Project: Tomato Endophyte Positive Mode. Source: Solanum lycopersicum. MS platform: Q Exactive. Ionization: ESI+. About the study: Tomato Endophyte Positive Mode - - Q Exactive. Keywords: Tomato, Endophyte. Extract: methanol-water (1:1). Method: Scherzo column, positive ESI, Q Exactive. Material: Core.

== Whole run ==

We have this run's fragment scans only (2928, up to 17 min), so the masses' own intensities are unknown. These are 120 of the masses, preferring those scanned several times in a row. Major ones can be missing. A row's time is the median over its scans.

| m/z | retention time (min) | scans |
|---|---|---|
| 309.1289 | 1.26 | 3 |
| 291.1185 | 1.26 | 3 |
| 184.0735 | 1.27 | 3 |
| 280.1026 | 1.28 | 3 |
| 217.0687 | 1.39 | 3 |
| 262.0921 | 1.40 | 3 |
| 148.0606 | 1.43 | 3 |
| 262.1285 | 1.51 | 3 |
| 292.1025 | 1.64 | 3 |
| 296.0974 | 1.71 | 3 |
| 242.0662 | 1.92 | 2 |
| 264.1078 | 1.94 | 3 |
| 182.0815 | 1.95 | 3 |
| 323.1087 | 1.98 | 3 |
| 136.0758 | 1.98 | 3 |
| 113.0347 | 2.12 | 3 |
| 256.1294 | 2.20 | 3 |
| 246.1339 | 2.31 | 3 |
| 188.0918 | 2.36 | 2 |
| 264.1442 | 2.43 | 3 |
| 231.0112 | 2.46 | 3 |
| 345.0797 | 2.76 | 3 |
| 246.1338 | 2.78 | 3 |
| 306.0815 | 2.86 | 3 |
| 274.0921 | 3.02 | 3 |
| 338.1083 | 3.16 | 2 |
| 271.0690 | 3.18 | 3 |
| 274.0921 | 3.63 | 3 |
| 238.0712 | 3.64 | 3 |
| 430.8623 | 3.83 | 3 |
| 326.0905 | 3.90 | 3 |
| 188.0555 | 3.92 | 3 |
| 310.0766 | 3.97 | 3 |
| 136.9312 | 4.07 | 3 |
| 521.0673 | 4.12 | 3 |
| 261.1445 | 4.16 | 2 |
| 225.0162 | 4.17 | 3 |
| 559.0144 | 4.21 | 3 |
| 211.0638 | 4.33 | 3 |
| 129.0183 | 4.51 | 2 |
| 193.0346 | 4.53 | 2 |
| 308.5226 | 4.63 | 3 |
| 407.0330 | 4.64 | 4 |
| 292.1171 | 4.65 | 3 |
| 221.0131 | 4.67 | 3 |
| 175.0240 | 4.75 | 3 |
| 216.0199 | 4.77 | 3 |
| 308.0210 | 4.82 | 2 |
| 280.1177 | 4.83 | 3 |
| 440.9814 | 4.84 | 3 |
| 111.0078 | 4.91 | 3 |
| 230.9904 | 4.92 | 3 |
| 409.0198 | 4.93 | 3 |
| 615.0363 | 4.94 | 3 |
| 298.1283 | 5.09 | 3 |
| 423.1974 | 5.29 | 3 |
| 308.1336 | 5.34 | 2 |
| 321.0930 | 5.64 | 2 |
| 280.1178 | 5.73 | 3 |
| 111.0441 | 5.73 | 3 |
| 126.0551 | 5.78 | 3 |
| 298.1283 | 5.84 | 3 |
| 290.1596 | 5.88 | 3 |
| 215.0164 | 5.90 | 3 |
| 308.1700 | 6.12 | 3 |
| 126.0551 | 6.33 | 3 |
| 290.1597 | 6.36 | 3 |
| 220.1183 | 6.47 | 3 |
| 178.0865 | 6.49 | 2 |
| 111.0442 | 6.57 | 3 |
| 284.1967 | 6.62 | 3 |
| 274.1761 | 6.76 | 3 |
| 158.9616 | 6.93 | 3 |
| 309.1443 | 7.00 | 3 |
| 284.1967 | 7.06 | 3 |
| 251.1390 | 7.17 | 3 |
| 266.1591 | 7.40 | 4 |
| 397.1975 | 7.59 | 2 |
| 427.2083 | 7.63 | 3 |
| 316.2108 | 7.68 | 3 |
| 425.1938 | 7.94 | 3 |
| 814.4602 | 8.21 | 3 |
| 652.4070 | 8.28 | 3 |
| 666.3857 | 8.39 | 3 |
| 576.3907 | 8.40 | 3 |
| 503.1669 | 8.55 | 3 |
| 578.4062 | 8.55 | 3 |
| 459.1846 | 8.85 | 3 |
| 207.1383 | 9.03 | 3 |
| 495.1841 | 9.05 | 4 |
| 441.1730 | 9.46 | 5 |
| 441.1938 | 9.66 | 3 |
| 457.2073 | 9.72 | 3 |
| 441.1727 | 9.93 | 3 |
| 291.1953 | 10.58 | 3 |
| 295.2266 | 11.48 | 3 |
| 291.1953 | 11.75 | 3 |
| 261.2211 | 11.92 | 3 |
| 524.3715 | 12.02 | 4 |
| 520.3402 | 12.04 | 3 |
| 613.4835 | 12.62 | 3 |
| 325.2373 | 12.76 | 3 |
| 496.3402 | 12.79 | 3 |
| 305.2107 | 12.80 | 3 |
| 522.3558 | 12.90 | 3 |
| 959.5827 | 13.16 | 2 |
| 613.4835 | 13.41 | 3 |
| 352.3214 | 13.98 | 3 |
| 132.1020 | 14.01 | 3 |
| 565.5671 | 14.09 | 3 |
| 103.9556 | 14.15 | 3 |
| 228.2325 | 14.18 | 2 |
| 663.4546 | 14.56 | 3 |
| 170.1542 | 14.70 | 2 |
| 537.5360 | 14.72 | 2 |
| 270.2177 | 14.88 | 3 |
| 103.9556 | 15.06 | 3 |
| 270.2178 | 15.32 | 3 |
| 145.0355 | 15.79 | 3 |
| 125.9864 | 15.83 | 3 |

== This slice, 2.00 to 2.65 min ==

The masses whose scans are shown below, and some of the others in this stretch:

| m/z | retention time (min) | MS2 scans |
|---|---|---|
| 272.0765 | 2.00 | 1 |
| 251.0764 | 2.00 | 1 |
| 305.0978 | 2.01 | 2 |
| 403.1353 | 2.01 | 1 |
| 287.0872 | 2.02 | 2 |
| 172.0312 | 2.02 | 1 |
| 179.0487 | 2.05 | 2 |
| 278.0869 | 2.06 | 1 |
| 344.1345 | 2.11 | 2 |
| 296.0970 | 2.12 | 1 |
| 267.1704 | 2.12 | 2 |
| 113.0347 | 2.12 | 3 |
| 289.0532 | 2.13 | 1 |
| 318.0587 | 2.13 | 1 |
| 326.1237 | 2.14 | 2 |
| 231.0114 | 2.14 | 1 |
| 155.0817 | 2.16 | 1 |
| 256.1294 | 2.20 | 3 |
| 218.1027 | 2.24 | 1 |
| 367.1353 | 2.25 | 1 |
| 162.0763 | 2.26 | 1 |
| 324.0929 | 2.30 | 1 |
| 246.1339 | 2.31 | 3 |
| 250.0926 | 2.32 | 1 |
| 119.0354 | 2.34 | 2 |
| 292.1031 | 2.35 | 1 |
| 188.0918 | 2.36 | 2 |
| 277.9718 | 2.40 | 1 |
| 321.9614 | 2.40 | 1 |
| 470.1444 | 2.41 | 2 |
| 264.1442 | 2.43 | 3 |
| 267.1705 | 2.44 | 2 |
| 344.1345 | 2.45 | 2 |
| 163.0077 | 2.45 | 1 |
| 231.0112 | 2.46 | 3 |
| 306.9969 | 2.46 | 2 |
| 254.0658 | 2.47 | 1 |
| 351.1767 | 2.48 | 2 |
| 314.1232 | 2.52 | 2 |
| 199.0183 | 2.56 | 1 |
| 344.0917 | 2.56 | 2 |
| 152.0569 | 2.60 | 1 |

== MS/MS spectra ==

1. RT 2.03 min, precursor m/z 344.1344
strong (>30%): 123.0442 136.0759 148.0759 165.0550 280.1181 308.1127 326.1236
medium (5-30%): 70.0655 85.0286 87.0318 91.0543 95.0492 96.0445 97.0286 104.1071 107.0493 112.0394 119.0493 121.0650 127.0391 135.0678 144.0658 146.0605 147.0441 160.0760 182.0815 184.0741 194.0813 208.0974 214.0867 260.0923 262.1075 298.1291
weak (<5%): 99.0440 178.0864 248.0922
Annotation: Likely formula C15H21NO8 ([M+H]+, ion C15H22NO8+). Confidence 0.98.
Assigned peaks: 326.1236: C15H20NO7+ (H2O lost) | 308.1127: C15H18NO6+ (2 H2O lost) | 298.1291: C14H20NO6+ (CH2O2 lost) | 280.1181: C14H18NO5+ (CH2O2 + H2O lost) | 262.1075: C14H16NO4+ | 260.0923: C14H14NO4+ | 248.0922: C13H14NO4+ | 214.0867: C13H12NO2+ | 208.0974: C11H14NO3+ | 194.0813: C10H12NO3+ | 182.0815: C9H12NO3+ | 178.0864: C10H12NO2+ | 165.0550: C9H9O3+ | 160.0760: C10H10NO+ | 148.0759: C9H10NO+ | 147.0441: C9H7O2+ | 146.0605: C9H8NO+ | 144.0658: C6H10NO3+ | 136.0759: C8H10NO+ | 127.0391: C6H7O3+ | 123.0442: C7H7O2+ | 121.0650: C8H9O+ | 119.0493: C8H7O+ | 112.0394: C5H6NO2+ | 107.0493: C7H7O+ | 104.1071: C5H14NO+ | 99.0440: C5H7O2+ | 97.0286: C5H5O2+ | 96.0445: C5H6NO+ | 95.0492: C6H7O+ | 91.0543: C7H7+ | 85.0286: C4H5O2+ | 70.0655: C4H8N+
Possible structures for C15H21NO8 [M+H]+ (probability): N-(1-deoxy-fructopyranos-1-yl)-tyrosine betaine, O=C(O)C(Cc1ccc(O)cc1)NCC1(O)OCC(O)C(O)C1O: 0.18 | N-Fructosyl tyrosine, O=C(O)C(Cc1ccc(O)cc1)NCC1(O)OC(CO)C(O)C1O: 0.17 | O=C(O)C(Cc1ccc(O)cc1)NCC(=O)C(O)C(O)C(O)CO: 0.03 | something else: 0.62

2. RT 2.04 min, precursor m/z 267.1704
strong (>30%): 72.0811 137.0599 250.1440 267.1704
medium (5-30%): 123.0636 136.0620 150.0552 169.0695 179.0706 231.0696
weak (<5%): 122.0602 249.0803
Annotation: Tentatively COc1cc(CCC(=O)NCCCCN)ccc1O or a related isomer (C14H22N2O3, [M+H]+). Confidence 0.53. Class: Phenols.
Assigned peaks: 267.1704: C14H23N2O3+ precursor | 250.1440: C14H20NO3+ (NH3 lost) | 179.0706: C10H11O3+ (C4H12N2 lost) | 150.0552: C8H8NO2+ | 137.0599: C8H9O2+ | 122.0602: C7H8NO+ | 72.0811: C4H10N+
Possible structures for C14H22N2O3 [M+H]+ (probability): COc1cc(CCC(=O)NCCCCN)ccc1O: 0.44 | something else: 0.56

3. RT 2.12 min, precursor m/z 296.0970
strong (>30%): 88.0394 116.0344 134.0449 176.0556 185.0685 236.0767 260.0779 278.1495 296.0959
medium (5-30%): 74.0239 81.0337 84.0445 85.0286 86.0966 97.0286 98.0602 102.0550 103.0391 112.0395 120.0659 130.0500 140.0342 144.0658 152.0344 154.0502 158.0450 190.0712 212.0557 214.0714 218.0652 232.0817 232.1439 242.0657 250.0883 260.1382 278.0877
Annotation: Neutral losses: H2O to 278.0877, C2H4O2 to 236.0767, C6H10O5 to 134.0449, C6H12O6 to 116.0344. Low-mass fragments fit 154.0502 C7H8NO3+, 144.0658 C6H10NO3+, 140.0342 C6H6NO3+, 130.0500 C5H8NO3+, 120.0659 C4H10NO3+, 116.0344 C4H6NO3+, 112.0395 C5H6NO2+, 103.0391 C4H7O3+, 102.0550 C4H8NO2+, 98.0602 C5H8NO+, 97.0286 C5H5O2+, 88.0394 C3H6NO2+, 86.0966 C5H12N+, 85.0286 C4H5O2+, 84.0445 C4H6NO+, 81.0337 C5H5O+, 74.0239 C2H4NO2+. Possible markers: 86.0966 (leucine or isoleucine immonium).

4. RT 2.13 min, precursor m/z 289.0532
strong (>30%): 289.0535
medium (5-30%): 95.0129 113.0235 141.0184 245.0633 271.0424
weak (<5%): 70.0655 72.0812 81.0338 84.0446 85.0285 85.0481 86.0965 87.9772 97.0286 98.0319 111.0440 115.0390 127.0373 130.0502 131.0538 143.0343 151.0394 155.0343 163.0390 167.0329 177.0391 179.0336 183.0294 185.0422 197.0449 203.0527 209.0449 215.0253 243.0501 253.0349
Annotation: Likely formula C9H14O9 ([M+Na]+, ion C9H14NaO9+). A better scan would help confirm this. Confidence 0.90.
Assigned peaks: 289.0535: C9H14NaO9+ precursor | 271.0424: C9H12NaO8+ (H2O lost) | 245.0633: C8H14NaO7+ (CO2 lost) | 203.0527: C6H12NaO6+ (C3H2O3 lost) | 197.0449: C9H9O5+ | 185.0422: C6H10NaO5+ | 183.0294: C8H7O5+ | 177.0391: C6H9O6+ | 155.0343: C7H7O4+ | 151.0394: C8H7O3+ | 143.0343: C6H7O4+ | 141.0184: C6H5O4+ | 127.0373: C4H8NaO3+ | 115.0390: C5H7O3+ | 113.0235: C5H5O3+ | 111.0440: C6H7O2+ | 97.0286: C5H5O2+ | 95.0129: C5H3O2+ | 85.0285: C4H5O2+ | 81.0338: C5H5O+
Possible structures for C9H14O9 [M+Na]+ (probability): O=C(O)CC(=O)OCC1OC(O)C(O)C(O)C1O: 0.19 | O=CC(O)C(O)C(O)C(O)COC(=O)CC(=O)O: 0.04 | something else: 0.77

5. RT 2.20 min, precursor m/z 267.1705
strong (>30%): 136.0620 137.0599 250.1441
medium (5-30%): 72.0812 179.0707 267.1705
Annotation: Likely formula C14H22N2O3 ([M+H]+, ion C14H23N2O3+). Confidence 0.79.
Assigned peaks: 267.1705: C14H23N2O3+ precursor | 250.1441: C14H20NO3+ (NH3 lost) | 179.0707: C10H11O3+ (C4H12N2 lost) | 137.0599: C8H9O2+ | 72.0812: C4H10N+
Possible structures for C14H22N2O3 [M+H]+ (probability): COc1cc(CCC(=O)NCCCCN)ccc1O: 0.58 | something else: 0.42

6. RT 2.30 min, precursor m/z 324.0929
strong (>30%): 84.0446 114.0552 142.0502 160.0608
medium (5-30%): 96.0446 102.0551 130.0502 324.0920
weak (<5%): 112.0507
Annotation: Best ion formula, uncertain: C11H18NO10+. Confidence 0.59.
Assigned peaks: 324.0920: C11H18NO10+ precursor | 160.0608: C6H10NO4+ | 142.0502: C6H8NO3+ | 130.0502: C5H8NO3+ | 114.0552: C5H8NO2+ | 102.0551: C4H8NO2+ | 96.0446: C5H6NO+ | 84.0446: C4H6NO+
Possible structures for C11H17NO10 [M+H]+ (probability): O=C(O)CCC(NCC1(O)OC(C(=O)O)C(O)C1O)C(=O)O (in silico): 0.14 | something else: 0.86

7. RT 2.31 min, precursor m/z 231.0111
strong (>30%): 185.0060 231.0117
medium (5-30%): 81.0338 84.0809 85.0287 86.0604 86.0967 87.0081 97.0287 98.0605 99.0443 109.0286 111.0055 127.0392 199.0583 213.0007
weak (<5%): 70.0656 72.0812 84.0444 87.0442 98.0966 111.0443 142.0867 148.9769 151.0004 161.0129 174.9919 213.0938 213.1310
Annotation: Neutral losses: CH2O2 to 185.0060. Low-mass fragments fit 87.0081 C3H3O3+.

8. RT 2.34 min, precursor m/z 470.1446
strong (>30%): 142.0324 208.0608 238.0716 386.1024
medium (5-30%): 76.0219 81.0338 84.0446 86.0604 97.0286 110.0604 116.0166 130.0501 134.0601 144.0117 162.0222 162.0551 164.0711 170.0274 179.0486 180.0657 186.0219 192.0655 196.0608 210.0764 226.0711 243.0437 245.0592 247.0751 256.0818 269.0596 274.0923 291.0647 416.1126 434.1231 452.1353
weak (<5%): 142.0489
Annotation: Likely formula C16H27N3O11S ([M+H]+, ion C16H28N3O11S+). Confidence 0.89.
Assigned peaks: 452.1353: C16H26N3O10S+ (H2O lost) | 434.1231: C16H24N3O9S+ (2 H2O lost) | 416.1126: C16H22N3O8S+ (3 H2O lost) | 386.1024: C15H20N3O7S+ | 291.0647: C10H15N2O6S+ | 274.0923: C11H16NO7+ | 256.0818: C11H14NO6+ | 247.0751: C9H15N2O4S+ | 245.0592: C9H13N2O4S+ | 243.0437: C9H11N2O4S+ | 238.0716: C11H12NO5+ | 226.0711: C10H12NO5+ | 210.0764: C10H12NO4+ | 208.0608: C10H10NO4+ | 196.0608: C9H10NO4+ | 192.0655: C10H10NO3+ | 186.0219: C7H8NO3S+ | 180.0657: C9H10NO3+ | 170.0274: C7H8NO2S+ | 164.0711: C9H10NO2+ | 162.0551: C9H8NO2+ | 162.0222: C5H8NO3S+ | 144.0117: C5H6NO2S+ | 142.0324: C6H8NOS+ | 134.0601: C8H8NO+ | 130.0501: C5H8NO3+ | 116.0166: C4H6NOS+ | 110.0604: C6H8NO+ | 97.0286: C5H5O2+ | 86.0604: C4H8NO+ | 84.0446: C4H6NO+ | 81.0338: C5H5O+ | 76.0219: C2H6NS+
Possible structures for C16H27N3O11S [M+H]+ (probability): O=C(O)CNC(=O)C(CS)NC(=O)CCC(NCC(=O)C(O)C(O)C(O)CO)C(=O)O (in silico): 0.07 | O=CC(NC(CCC(=O)NC(CS)C(=O)NCC(=O)O)C(=O)O)C(O)C(O)C(O)CO (in silico): 0.06 | something else: 0.87

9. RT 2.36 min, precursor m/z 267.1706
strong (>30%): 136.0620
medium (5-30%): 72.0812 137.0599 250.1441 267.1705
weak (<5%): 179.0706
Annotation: Likely formula C14H22N2O3 ([M+H]+, ion C14H23N2O3+).

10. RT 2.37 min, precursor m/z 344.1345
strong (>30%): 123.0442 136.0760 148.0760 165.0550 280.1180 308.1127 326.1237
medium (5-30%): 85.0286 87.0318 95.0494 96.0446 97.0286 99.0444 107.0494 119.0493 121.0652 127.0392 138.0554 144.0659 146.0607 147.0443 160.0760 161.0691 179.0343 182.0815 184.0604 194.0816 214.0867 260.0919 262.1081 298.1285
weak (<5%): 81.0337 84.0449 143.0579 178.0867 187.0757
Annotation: Likely formula C15H21NO8 ([M+H]+, ion C15H22NO8+). Confidence 0.98.
Assigned peaks: 326.1237: C15H20NO7+ (H2O lost) | 308.1127: C15H18NO6+ (2 H2O lost) | 298.1285: C14H20NO6+ (CH2O2 lost) | 280.1180: C14H18NO5+ (CH2O2 + H2O lost) | 262.1081: C14H16NO4+ | 260.0919: C14H14NO4+ | 214.0867: C13H12NO2+ | 194.0816: C10H12NO3+ | 184.0604: C8H10NO4+ | 182.0815: C9H12NO3+ | 179.0343: C9H7O4+ | 178.0867: C10H12NO2+ | 165.0550: C9H9O3+ | 160.0760: C10H10NO+ | 148.0760: C9H10NO+ | 147.0443: C9H7O2+ | 146.0607: C9H8NO+ | 144.0659: C6H10NO3+ | 138.0554: C7H8NO2+ | 136.0760: C8H10NO+ | 127.0392: C6H7O3+ | 123.0442: C7H7O2+ | 121.0652: C8H9O+ | 119.0493: C8H7O+ | 107.0494: C7H7O+ | 99.0444: C5H7O2+ | 97.0286: C5H5O2+ | 96.0446: C5H6NO+ | 95.0494: C6H7O+ | 85.0286: C4H5O2+ | 81.0337: C5H5O+
Possible structures for C15H21NO8 [M+H]+ (probability): N-(1-deoxy-fructopyranos-1-yl)-tyrosine betaine, O=C(O)C(Cc1ccc(O)cc1)NCC1(O)OCC(O)C(O)C1O: 0.18 | N-Fructosyl tyrosine, O=C(O)C(Cc1ccc(O)cc1)NCC1(O)OC(CO)C(O)C1O: 0.17 | O=C(O)C(Cc1ccc(O)cc1)NCC(=O)C(O)C(O)C(O)CO: 0.03 | something else: 0.62

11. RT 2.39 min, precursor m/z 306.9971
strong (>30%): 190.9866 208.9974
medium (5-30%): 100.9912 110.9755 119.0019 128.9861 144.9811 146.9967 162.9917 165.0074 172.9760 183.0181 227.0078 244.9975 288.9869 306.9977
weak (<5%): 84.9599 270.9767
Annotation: Likely calcium adduct ion: CaC8H11O10+. Confidence 0.92.

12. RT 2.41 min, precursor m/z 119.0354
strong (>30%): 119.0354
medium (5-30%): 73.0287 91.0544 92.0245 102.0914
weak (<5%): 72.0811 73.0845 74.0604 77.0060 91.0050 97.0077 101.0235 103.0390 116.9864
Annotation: Ion formula C5H3N4+; adduct and structure open. A better scan would help confirm this.

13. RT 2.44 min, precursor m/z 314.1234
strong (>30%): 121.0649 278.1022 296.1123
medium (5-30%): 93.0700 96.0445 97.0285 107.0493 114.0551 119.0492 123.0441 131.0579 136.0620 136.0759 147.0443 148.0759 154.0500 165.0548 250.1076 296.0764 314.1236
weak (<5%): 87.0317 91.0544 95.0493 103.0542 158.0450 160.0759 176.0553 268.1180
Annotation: Likely formula C14H19NO7 ([M+H]+, ion C14H20NO7+). Confidence 0.80.
Assigned peaks: 314.1236: C14H20NO7+ precursor | 296.1123: C14H18NO6+ (H2O lost) | 278.1022: C14H16NO5+ (2 H2O lost) | 268.1180: C13H18NO5+ (CH2O2 lost) | 250.1076: C13H16NO4+ (CH2O2 + H2O lost) | 165.0548: C9H9O3+ | 160.0759: C10H10NO+ | 154.0500: C7H8NO3+ | 148.0759: C9H10NO+ | 147.0443: C9H7O2+ | 136.0759: C8H10NO+ | 123.0441: C7H7O2+ | 121.0649: C8H9O+ | 119.0492: C8H7O+ | 114.0551: C5H8NO2+ | 107.0493: C7H7O+ | 97.0285: C5H5O2+ | 96.0445: C5H6NO+ | 95.0493: C6H7O+ | 93.0700: C7H9+

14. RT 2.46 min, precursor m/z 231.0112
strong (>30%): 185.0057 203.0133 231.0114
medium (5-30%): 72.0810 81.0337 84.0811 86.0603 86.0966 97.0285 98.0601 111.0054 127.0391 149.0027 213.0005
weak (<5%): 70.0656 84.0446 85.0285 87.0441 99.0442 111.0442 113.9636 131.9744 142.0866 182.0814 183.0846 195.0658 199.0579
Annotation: Neutral losses: CH2O2 to 185.0057.

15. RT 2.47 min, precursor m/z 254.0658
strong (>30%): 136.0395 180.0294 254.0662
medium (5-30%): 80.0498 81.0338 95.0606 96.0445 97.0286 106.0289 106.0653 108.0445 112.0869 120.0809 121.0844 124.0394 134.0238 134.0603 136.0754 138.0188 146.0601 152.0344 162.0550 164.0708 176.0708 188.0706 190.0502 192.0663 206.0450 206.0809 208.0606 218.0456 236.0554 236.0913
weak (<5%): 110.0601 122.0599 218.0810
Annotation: Ion formula C11H12NO6+; adduct and structure open. Confidence 0.99.
Assigned peaks: 254.0662: C11H12NO6+ precursor | 236.0554: C11H10NO5+ (H2O lost) | 218.0456: C11H8NO4+ (2 H2O lost) | 208.0606: C10H10NO4+ (CH2O2 lost) | 206.0450: C10H8NO4+ (CH4O2 lost) | 192.0663: C10H10NO3+ (CH2O3 lost) | 190.0502: C10H8NO3+ (CH2O2 + H2O lost) | 180.0294: C8H6NO4+ (C3H6O2 lost) | 176.0708: C10H10NO2+ (CH2O4 lost) | 164.0708: C9H10NO2+ (C2H2O4 lost) | 162.0550: C9H8NO2+ (C2H4O4 lost) | 152.0344: C7H6NO3+ | 146.0601: C9H8NO+ | 138.0188: C6H4NO3+ | 136.0754: C8H10NO+ | 136.0395: C7H6NO2+ | 134.0603: C8H8NO+ | 134.0238: C7H4NO2+ | 124.0394: C6H6NO2+ | 122.0599: C7H8NO+ | 120.0809: C8H10N+ | 110.0601: C6H8NO+ | 108.0445: C6H6NO+ | 106.0653: C7H8N+ | 106.0289: C6H4NO+ | 97.0286: C5H5O2+ | 96.0445: C5H6NO+ | 81.0338: C5H5O+ | 80.0498: C5H6N+

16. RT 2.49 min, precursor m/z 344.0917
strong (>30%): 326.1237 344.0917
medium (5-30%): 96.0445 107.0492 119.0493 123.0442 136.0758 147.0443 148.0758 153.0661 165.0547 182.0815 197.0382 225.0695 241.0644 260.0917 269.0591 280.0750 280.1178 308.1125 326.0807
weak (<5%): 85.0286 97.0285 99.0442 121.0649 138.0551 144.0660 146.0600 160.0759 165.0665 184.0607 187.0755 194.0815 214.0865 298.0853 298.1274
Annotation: Likely formula C13H17N3O6S ([M+H]+, ion C13H18N3O6S+). Confidence 0.78.
Assigned peaks: 344.0917: C13H18N3O6S+ precursor | 326.0807: C13H16N3O5S+ (H2O lost) | 298.0853: C12H16N3O4S+ (CH2O2 lost) | 280.0750: C12H14N3O3S+ (CH2O2 + H2O lost) | 269.0591: C11H13N2O4S+ (C2H5NO2 lost) | 241.0644: C10H13N2O3S+ | 225.0695: C10H13N2O2S+ | 197.0382: C8H9N2O2S+ | 194.0815: C10H12NO3+ | 187.0755: C12H11O2+ | 184.0607: C8H10NO4+ | 182.0815: C9H12NO3+ | 165.0665: C8H9N2O2+ | 165.0547: C9H9O3+ | 160.0759: C10H10NO+ | 153.0661: C7H9N2O2+ | 148.0758: C9H10NO+ | 147.0443: C9H7O2+ | 146.0600: C9H8NO+ | 144.0660: C6H10NO3+ | 138.0551: C7H8NO2+ | 136.0758: C8H10NO+ | 123.0442: C7H7O2+ | 121.0649: C8H9O+ | 119.0493: C8H7O+ | 107.0492: C7H7O+ | 99.0442: C5H7O2+ | 97.0285: C5H5O2+ | 96.0445: C5H6NO+ | 85.0286: C4H5O2+

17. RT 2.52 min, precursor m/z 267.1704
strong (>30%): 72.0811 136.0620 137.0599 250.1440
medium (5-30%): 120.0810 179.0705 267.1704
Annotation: Likely formula C14H22N2O3 ([M+H]+, ion C14H23N2O3+). Confidence 0.79.
Assigned peaks: 267.1704: C14H23N2O3+ precursor | 250.1440: C14H20NO3+ (NH3 lost) | 179.0705: C10H11O3+ (C4H12N2 lost) | 137.0599: C8H9O2+ | 120.0810: C8H10N+ | 72.0811: C4H10N+
Possible structures for C14H22N2O3 [M+H]+ (probability): COc1cc(CCC(=O)NCCCCN)ccc1O: 0.58 | something else: 0.42

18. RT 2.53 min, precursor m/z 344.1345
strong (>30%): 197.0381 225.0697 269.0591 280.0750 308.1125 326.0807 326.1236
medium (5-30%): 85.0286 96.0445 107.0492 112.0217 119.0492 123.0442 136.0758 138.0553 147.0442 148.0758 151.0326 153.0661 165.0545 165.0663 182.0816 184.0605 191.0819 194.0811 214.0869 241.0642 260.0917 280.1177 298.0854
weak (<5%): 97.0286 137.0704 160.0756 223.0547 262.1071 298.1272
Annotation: Ion formula C15H22NO8+; adduct and structure open.

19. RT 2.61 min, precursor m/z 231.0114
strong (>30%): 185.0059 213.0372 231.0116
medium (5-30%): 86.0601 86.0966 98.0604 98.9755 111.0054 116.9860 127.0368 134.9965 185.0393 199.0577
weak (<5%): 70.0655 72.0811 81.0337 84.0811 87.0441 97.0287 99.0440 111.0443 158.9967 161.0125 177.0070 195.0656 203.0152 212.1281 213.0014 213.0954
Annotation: Neutral losses: CH2O2 to 185.0059.

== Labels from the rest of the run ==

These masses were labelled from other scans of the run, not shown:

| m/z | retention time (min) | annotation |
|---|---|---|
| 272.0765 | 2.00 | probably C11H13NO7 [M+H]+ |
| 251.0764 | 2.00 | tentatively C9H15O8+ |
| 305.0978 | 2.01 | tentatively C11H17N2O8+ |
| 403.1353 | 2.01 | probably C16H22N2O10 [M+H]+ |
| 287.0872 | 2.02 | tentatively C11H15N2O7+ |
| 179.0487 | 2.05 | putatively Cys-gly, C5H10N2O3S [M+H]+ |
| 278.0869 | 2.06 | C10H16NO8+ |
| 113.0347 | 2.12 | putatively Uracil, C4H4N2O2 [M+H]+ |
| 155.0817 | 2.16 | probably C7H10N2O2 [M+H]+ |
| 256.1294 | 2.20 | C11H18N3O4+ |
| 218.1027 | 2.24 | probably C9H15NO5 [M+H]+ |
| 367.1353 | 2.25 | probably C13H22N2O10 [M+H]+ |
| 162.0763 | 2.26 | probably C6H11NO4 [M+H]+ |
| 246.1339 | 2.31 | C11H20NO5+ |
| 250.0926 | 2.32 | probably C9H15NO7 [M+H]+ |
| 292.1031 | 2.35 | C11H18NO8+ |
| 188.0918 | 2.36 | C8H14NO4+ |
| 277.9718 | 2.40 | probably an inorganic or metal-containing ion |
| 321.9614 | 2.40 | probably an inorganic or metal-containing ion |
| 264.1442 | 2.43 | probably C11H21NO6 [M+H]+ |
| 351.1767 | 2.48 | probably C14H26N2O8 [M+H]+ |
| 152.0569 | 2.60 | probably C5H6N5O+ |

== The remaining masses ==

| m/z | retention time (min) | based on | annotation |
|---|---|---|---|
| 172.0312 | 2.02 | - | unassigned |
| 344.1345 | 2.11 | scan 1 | probably C15H21NO8 [M+H]+ |
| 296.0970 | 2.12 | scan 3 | unassigned |
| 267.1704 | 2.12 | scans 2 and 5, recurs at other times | tentatively COc1cc(CCC(=O)NCCCCN)ccc1O or an isomer, C14H22N2O3 [M+H]+ (perhaps background, or a peak's tail) |
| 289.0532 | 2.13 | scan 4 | probably C9H14O9 [M+Na]+ |
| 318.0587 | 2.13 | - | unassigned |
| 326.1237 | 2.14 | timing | probably [M+H-H2O]+ of the molecule that gives 344.1345 (C15H21NO8) |
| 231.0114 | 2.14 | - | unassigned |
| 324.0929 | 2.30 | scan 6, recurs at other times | tentatively C11H18NO10+ (perhaps background, or a peak's tail) |
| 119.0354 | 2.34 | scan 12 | probably C5H3N4+ |
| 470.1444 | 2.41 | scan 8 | probably C16H27N3O11S [M+H]+ |
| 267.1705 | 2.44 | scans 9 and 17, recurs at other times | probably C14H22N2O3 [M+H]+ (perhaps background, or a peak's tail) |
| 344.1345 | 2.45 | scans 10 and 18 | probably C15H21NO8 [M+H]+ |
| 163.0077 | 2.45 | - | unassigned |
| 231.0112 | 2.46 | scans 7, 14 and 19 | unassigned |
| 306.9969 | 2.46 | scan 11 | probably a calcium adduct ion |
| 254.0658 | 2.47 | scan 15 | C11H12NO6+ |
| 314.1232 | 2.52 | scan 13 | probably C14H19NO7 [M+H]+ |
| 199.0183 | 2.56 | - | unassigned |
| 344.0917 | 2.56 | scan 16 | probably C13H17N3O6S [M+H]+ |

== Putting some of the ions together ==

- At 2.11 min, 2 masses probably come from one molecule, C15H21NO8: 344.1345 [M+H]+ and 326.1237 [M+H-H2O]+.